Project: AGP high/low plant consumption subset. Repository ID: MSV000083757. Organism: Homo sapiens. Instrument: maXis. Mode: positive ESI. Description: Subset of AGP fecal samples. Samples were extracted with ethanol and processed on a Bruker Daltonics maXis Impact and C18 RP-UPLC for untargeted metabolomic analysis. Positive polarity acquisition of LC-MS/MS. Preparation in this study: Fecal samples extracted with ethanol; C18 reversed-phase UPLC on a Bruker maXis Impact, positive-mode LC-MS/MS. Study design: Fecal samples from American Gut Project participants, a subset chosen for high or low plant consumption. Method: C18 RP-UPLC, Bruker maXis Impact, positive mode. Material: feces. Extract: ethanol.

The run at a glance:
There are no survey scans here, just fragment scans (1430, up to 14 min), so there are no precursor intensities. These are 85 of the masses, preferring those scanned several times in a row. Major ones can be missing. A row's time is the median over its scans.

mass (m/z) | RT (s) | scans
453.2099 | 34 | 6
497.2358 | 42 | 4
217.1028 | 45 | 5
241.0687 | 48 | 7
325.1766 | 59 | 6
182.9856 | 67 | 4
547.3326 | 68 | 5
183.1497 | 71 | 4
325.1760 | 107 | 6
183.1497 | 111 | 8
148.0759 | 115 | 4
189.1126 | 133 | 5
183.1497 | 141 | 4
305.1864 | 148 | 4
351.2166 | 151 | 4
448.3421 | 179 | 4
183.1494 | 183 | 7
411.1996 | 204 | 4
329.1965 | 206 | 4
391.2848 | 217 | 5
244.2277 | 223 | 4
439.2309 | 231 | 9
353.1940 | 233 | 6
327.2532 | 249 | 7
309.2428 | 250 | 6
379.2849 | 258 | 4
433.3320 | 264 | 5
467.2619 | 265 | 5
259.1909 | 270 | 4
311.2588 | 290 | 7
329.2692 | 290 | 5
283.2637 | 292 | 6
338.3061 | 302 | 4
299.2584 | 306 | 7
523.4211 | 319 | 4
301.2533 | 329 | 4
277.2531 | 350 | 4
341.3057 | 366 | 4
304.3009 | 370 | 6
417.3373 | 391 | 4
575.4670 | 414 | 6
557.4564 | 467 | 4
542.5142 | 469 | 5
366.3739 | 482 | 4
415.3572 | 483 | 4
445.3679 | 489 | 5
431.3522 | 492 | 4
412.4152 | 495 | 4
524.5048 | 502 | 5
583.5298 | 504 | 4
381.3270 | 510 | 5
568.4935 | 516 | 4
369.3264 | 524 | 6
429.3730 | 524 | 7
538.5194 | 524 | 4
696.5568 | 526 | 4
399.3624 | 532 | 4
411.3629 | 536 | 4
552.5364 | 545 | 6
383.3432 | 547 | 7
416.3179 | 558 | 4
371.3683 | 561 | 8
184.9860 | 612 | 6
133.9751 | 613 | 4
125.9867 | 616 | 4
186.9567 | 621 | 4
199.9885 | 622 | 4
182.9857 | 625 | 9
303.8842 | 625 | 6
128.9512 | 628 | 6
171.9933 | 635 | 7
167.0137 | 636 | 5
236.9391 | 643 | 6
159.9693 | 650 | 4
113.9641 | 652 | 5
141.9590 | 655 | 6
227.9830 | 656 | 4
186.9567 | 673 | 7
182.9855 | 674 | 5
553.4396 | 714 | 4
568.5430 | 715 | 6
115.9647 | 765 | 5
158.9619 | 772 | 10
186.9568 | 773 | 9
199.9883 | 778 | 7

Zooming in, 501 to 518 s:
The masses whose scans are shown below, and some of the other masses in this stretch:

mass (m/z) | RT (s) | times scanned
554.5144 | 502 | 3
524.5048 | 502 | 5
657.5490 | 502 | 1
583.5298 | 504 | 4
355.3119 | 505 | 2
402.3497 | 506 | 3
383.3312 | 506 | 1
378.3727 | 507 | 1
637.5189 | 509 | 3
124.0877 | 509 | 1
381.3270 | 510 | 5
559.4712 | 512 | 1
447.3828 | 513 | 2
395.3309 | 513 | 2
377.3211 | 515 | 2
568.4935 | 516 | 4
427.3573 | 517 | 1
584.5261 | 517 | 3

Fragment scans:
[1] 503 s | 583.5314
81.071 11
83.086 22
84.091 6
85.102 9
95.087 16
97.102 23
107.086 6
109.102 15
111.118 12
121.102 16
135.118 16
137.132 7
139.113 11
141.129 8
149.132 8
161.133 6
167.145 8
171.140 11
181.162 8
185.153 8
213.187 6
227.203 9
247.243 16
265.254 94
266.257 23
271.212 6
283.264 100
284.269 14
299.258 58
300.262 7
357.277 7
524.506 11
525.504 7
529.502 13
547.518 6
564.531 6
C36H71O5+; most likely C36H70O5 as [M+H]+. No structure assigned. Estimated probability 0.94. Likely class: Fatty Acyls.
Candidates for C36H70O5 [M+H]+, with the chance of each: 12-(12-hydroxyoctadecanoyloxy)octadecanoic acid, CCCCCCC(O)CCCCCCCCCCC(=O)OC(CCCCCC)CCCCCCCCCCC(=O)O (0.13); 12-(7-hydroxyoctadecanoyloxy)octadecanoic acid, CCCCCCCCCCCC(O)CCCCCC(=O)OC(CCCCCC)CCCCCCCCCCC(=O)O (0.06); something else (0.81)
Peak assignments: 81.071 C6H9+; 83.086 C6H11+; 85.102 C6H13+; 95.087 C7H11+; 97.102 C7H13+; 107.086 C8H11+; 109.102 C8H13+; 111.118 C8H15+; 121.102 C9H13+; 135.118 C10H15+; 139.113 C9H15O+; 141.129 C9H17O+; 161.133 C12H17+; 167.145 C11H19O+; 247.243 C18H31+; 265.254 C18H33O+; 283.264 C18H35O2+; 529.502 C36H65O2+ (3 H2O lost)

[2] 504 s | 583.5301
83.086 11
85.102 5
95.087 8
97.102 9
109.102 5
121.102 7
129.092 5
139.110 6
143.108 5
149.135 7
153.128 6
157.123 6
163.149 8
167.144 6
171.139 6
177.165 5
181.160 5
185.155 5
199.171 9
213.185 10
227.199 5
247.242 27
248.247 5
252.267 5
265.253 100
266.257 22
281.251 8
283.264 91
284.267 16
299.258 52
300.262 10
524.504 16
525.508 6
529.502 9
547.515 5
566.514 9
C36H71O5+; most likely C36H70O5 as [M+H]+. No structure assigned. Estimated probability 0.95.
Candidates for C36H70O5 [M+H]+, with the chance of each: 12-(12-hydroxyoctadecanoyloxy)octadecanoic acid, CCCCCCC(O)CCCCCCCCCCC(=O)OC(CCCCCC)CCCCCCCCCCC(=O)O (0.07); 12-(7-hydroxyoctadecanoyloxy)octadecanoic acid, CCCCCCCCCCCC(O)CCCCCC(=O)OC(CCCCCC)CCCCCCCCCCC(=O)O (0.05); 18-(18-hydroxyoctadecanoyloxy)octadecanoic acid, O=C(O)CCCCCCCCCCCCCCCCCOC(=O)CCCCCCCCCCCCCCCCCO (0.03); something else (0.85)
Peak assignments: 83.086 C6H11+; 85.102 C6H13+; 97.102 C7H13+; 109.102 C8H13+; 121.102 C9H13+; 129.092 C7H13O2+; 143.108 C8H15O2+; 153.128 C10H17O+; 157.123 C9H17O2+; 163.149 C12H19+; 167.144 C11H19O+; 171.139 C10H19O2+; 177.165 C13H21+; 181.160 C12H21O+; 185.155 C11H21O2+; 199.171 C12H23O2+; 247.242 C18H31+; 265.253 C18H33O+; 283.264 C18H35O2+

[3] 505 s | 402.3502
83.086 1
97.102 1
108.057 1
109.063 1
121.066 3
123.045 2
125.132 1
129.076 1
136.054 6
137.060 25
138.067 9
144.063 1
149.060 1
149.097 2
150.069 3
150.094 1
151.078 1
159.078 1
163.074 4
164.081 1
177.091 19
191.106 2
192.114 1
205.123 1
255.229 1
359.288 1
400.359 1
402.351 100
Small ions: 149.097 C10H13O+, 138.067 C6H8N3O+, 137.060 C8H9O2+, 123.045 C7H7O2+. No confident formula. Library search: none.

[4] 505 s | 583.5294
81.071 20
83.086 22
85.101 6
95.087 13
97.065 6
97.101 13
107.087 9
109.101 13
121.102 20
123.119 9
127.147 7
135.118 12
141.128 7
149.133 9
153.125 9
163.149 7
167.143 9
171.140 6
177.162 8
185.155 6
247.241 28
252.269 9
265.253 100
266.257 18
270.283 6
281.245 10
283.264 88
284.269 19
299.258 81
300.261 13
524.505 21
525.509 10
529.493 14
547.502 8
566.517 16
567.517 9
C36H71O5+; most likely C36H70O5 as [M+H]+. No structure assigned. Estimated probability 0.95.
Candidates for C36H70O5 [M+H]+, with the chance of each: 12-(12-hydroxyoctadecanoyloxy)octadecanoic acid, CCCCCCC(O)CCCCCCCCCCC(=O)OC(CCCCCC)CCCCCCCCCCC(=O)O (0.07); 12-(7-hydroxyoctadecanoyloxy)octadecanoic acid, CCCCCCCCCCCC(O)CCCCCC(=O)OC(CCCCCC)CCCCCCCCCCC(=O)O (0.05); 18-(18-hydroxyoctadecanoyloxy)octadecanoic acid, O=C(O)CCCCCCCCCCCCCCCCCOC(=O)CCCCCCCCCCCCCCCCCO (0.03); something else (0.85)
Peak assignments: 81.071 C6H9+; 83.086 C6H11+; 85.101 C6H13+; 97.065 C6H9O+; 97.101 C7H13+; 107.087 C8H11+; 109.101 C8H13+; 121.102 C9H13+; 135.118 C10H15+; 141.128 C9H17O+; 149.133 C11H17+; 163.149 C12H19+; 167.143 C11H19O+; 265.253 C18H33O+; 283.264 C18H35O2+

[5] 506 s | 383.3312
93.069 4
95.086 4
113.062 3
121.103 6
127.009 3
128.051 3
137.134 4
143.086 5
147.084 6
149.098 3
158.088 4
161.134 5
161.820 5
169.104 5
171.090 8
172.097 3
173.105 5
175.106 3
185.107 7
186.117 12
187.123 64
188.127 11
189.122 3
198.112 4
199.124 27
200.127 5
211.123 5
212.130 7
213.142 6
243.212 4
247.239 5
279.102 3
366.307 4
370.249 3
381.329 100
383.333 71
Tentative composition C27H43O+. This scan alone may not settle the call. Some main peaks are unassigned, so the spectrum may be mixed.

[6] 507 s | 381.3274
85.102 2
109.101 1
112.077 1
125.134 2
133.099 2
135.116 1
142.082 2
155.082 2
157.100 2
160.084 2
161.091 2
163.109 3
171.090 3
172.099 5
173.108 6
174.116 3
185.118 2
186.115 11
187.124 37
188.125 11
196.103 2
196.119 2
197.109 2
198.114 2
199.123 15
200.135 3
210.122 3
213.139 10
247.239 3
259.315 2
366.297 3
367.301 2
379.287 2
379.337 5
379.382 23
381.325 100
Small ions: 173.108 C11H13N2+, 155.082 C7H11N2O2+. No confident formula. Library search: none.

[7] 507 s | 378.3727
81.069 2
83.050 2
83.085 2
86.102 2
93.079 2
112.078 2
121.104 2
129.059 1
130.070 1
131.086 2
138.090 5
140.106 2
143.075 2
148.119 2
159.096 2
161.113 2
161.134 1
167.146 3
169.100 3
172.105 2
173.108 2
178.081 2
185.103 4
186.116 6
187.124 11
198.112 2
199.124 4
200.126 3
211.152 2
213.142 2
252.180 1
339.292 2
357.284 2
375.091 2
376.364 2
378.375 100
Small ions: 173.108 C11H13N2+, 131.086 C10H11+, 83.085 C6H11+. No confident formula. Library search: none.

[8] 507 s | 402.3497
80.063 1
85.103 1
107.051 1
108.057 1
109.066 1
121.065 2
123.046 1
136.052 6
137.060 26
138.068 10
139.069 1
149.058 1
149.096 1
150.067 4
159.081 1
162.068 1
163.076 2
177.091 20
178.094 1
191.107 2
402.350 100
Small ions: 137.060 C8H9O2+, 121.065 C8H9O+. No confident formula. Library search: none.

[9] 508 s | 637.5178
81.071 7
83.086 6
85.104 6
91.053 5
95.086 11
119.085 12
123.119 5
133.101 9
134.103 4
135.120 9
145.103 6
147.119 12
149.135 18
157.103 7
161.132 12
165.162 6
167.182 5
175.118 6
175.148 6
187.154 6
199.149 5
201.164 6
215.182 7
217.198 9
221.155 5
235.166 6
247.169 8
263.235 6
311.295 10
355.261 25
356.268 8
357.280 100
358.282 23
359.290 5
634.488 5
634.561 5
Tentative composition C42H69O4+. This scan alone may not settle the call. Estimated probability 0.71.
Peak assignments: 81.071 C6H9+; 83.086 C6H11+; 95.086 C7H11+; 119.085 C9H11+; 133.101 C10H13+; 157.103 C12H13+; 161.132 C12H17+; 199.149 C15H19+; 201.164 C15H21+; 221.155 C14H21O2+; 311.295 C20H39O2+; 357.280 C24H37O2+

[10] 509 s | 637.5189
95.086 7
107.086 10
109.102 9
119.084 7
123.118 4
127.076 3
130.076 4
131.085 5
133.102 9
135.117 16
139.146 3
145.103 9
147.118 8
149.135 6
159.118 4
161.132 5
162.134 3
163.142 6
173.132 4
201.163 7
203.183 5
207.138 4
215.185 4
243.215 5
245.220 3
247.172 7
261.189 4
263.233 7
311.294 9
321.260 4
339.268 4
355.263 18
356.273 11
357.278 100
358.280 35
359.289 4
Tentative composition C42H69O4+. This scan alone may not settle the call.

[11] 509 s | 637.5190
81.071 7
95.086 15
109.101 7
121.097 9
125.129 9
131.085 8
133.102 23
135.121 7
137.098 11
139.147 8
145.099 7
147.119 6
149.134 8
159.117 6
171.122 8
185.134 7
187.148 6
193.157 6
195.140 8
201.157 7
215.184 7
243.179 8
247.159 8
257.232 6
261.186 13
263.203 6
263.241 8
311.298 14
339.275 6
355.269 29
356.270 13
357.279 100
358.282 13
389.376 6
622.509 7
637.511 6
Tentative composition C42H69O4+. Estimated probability 0.72.
Peak assignments: 81.071 C6H9+; 95.086 C7H11+; 109.101 C8H13+; 133.102 C10H13+; 159.117 C12H15+; 185.134 C14H17+; 187.148 C14H19+; 261.186 C17H25O2+; 357.279 C24H37O2+

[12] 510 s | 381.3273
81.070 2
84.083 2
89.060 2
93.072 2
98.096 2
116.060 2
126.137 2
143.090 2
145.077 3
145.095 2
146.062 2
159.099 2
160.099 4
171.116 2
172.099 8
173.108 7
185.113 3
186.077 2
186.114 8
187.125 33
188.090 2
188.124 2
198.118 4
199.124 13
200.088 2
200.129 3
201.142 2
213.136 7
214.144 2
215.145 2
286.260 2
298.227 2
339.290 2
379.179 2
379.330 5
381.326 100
Small ions: 173.108 C11H13N2+, 145.077 C9H9N2+, 89.060 C4H9O2+, 81.070 C6H9+. No confident formula. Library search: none.

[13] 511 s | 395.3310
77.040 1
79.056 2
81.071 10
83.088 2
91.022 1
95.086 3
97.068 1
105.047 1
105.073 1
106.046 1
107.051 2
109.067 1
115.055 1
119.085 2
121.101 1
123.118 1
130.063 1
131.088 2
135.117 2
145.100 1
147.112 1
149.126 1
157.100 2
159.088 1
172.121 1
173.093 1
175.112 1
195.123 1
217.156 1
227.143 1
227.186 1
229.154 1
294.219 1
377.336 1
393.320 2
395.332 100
Ion formula C28H43O+; adduct and structure open.

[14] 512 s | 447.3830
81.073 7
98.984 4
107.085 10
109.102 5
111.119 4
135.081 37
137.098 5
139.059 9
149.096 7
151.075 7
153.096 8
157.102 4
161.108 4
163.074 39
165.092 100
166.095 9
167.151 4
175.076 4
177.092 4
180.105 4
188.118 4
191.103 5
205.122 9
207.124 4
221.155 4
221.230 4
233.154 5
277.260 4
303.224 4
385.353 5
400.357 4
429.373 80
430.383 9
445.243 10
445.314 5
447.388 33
C29H51O3+; most likely C29H50O3 as [M+H]+. No structure assigned. Estimated probability 0.91. Likely class: Prenol lipids.
Candidates for C29H50O3 [M+H]+, with the chance of each: Tocopherylquinone, CC1=C(C)C(=O)C(CCC(C)(O)CCCC(C)CCCC(C)CCCC(C)C)=C(C)C1=O (0.49); CC1=C(C)C2(O)OC(C)(CCCC(C)CCCC(C)CCCC(C)C)CCC2=C(C)C1=O (0.08); Cc1c(O)c(C)c2c(c1CO)OC(C)(CCCC(C)CCCC(C)CCCC(C)C)CC2 (0.07); CC1=C(C)C(=O)C2(CCC(C)CCCC(C)CCCC(C)CCCC(C)C)OC2(C)C1=O (0.04); CC1=C(C)C2=C(CCC(C)(CCCC(C)CCCC(C)CCCC(C)C)O2)C(C)(O)C1=O (0.03); something else (0.29)
Peak assignments: 109.102 C8H13+; 135.081 C9H11O+; 149.096 C10H13O+; 157.102 C12H13+; 165.092 C10H13O2+; 205.122 C13H17O2+; 233.154 C15H21O2+; 447.388 C29H51O3+ (precursor)

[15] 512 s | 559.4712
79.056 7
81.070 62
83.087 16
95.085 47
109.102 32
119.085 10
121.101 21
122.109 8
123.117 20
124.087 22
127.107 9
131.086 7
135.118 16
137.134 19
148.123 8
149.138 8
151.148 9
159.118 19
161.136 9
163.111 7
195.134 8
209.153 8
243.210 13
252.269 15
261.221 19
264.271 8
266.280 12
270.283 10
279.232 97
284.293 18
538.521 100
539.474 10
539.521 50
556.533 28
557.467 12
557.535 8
Tentative composition C34H64NaO4+. This ion alone may not settle the call. Estimated probability 0.72.
Peak assignments: 81.070 C6H9+; 83.087 C6H11+; 95.085 C7H11+; 109.102 C8H13+; 119.085 C9H11+; 121.101 C9H13+; 123.117 C9H15+; 131.086 C10H11+; 135.118 C10H15+; 137.134 C10H17+; 151.148 C11H19+; 159.118 C12H15+; 163.111 C9H16NaO+; 261.221 C16H30NaO+; 279.232 C16H32NaO2+

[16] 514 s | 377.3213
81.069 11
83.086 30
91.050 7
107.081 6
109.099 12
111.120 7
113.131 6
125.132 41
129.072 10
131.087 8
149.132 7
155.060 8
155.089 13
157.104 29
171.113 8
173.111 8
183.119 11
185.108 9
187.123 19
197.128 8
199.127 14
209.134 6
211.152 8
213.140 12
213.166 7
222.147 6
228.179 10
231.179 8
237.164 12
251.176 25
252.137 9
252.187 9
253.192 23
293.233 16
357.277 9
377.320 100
Tentative composition C28H41+. This scan alone may not settle the call.

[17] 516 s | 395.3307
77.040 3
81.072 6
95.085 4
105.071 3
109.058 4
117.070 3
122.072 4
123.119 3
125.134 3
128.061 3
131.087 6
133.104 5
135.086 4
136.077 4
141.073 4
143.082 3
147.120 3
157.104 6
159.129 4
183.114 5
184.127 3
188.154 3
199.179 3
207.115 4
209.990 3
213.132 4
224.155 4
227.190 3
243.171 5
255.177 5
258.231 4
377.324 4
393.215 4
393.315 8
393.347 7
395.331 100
Tentative composition C28H43O+. This scan alone may not settle the call.

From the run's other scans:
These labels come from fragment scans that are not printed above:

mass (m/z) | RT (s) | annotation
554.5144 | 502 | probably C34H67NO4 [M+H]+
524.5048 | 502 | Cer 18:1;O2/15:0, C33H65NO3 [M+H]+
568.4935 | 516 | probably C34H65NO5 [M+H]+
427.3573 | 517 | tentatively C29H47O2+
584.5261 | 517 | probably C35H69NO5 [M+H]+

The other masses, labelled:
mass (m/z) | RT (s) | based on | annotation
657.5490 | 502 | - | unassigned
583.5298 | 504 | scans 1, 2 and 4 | probably C36H70O5 [M+H]+
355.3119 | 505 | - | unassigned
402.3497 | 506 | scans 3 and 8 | unassigned
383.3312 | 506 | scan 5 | tentatively C27H43O+ (the spectrum may be mixed)
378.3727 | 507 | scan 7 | unassigned
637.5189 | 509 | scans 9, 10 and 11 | tentatively C42H69O4+
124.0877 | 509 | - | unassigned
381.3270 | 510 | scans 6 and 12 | unassigned
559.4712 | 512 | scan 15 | tentatively C34H64NaO4+
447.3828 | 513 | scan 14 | probably C29H50O3 [M+H]+
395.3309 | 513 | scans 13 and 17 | probably C28H43O+
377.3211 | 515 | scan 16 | tentatively C28H41+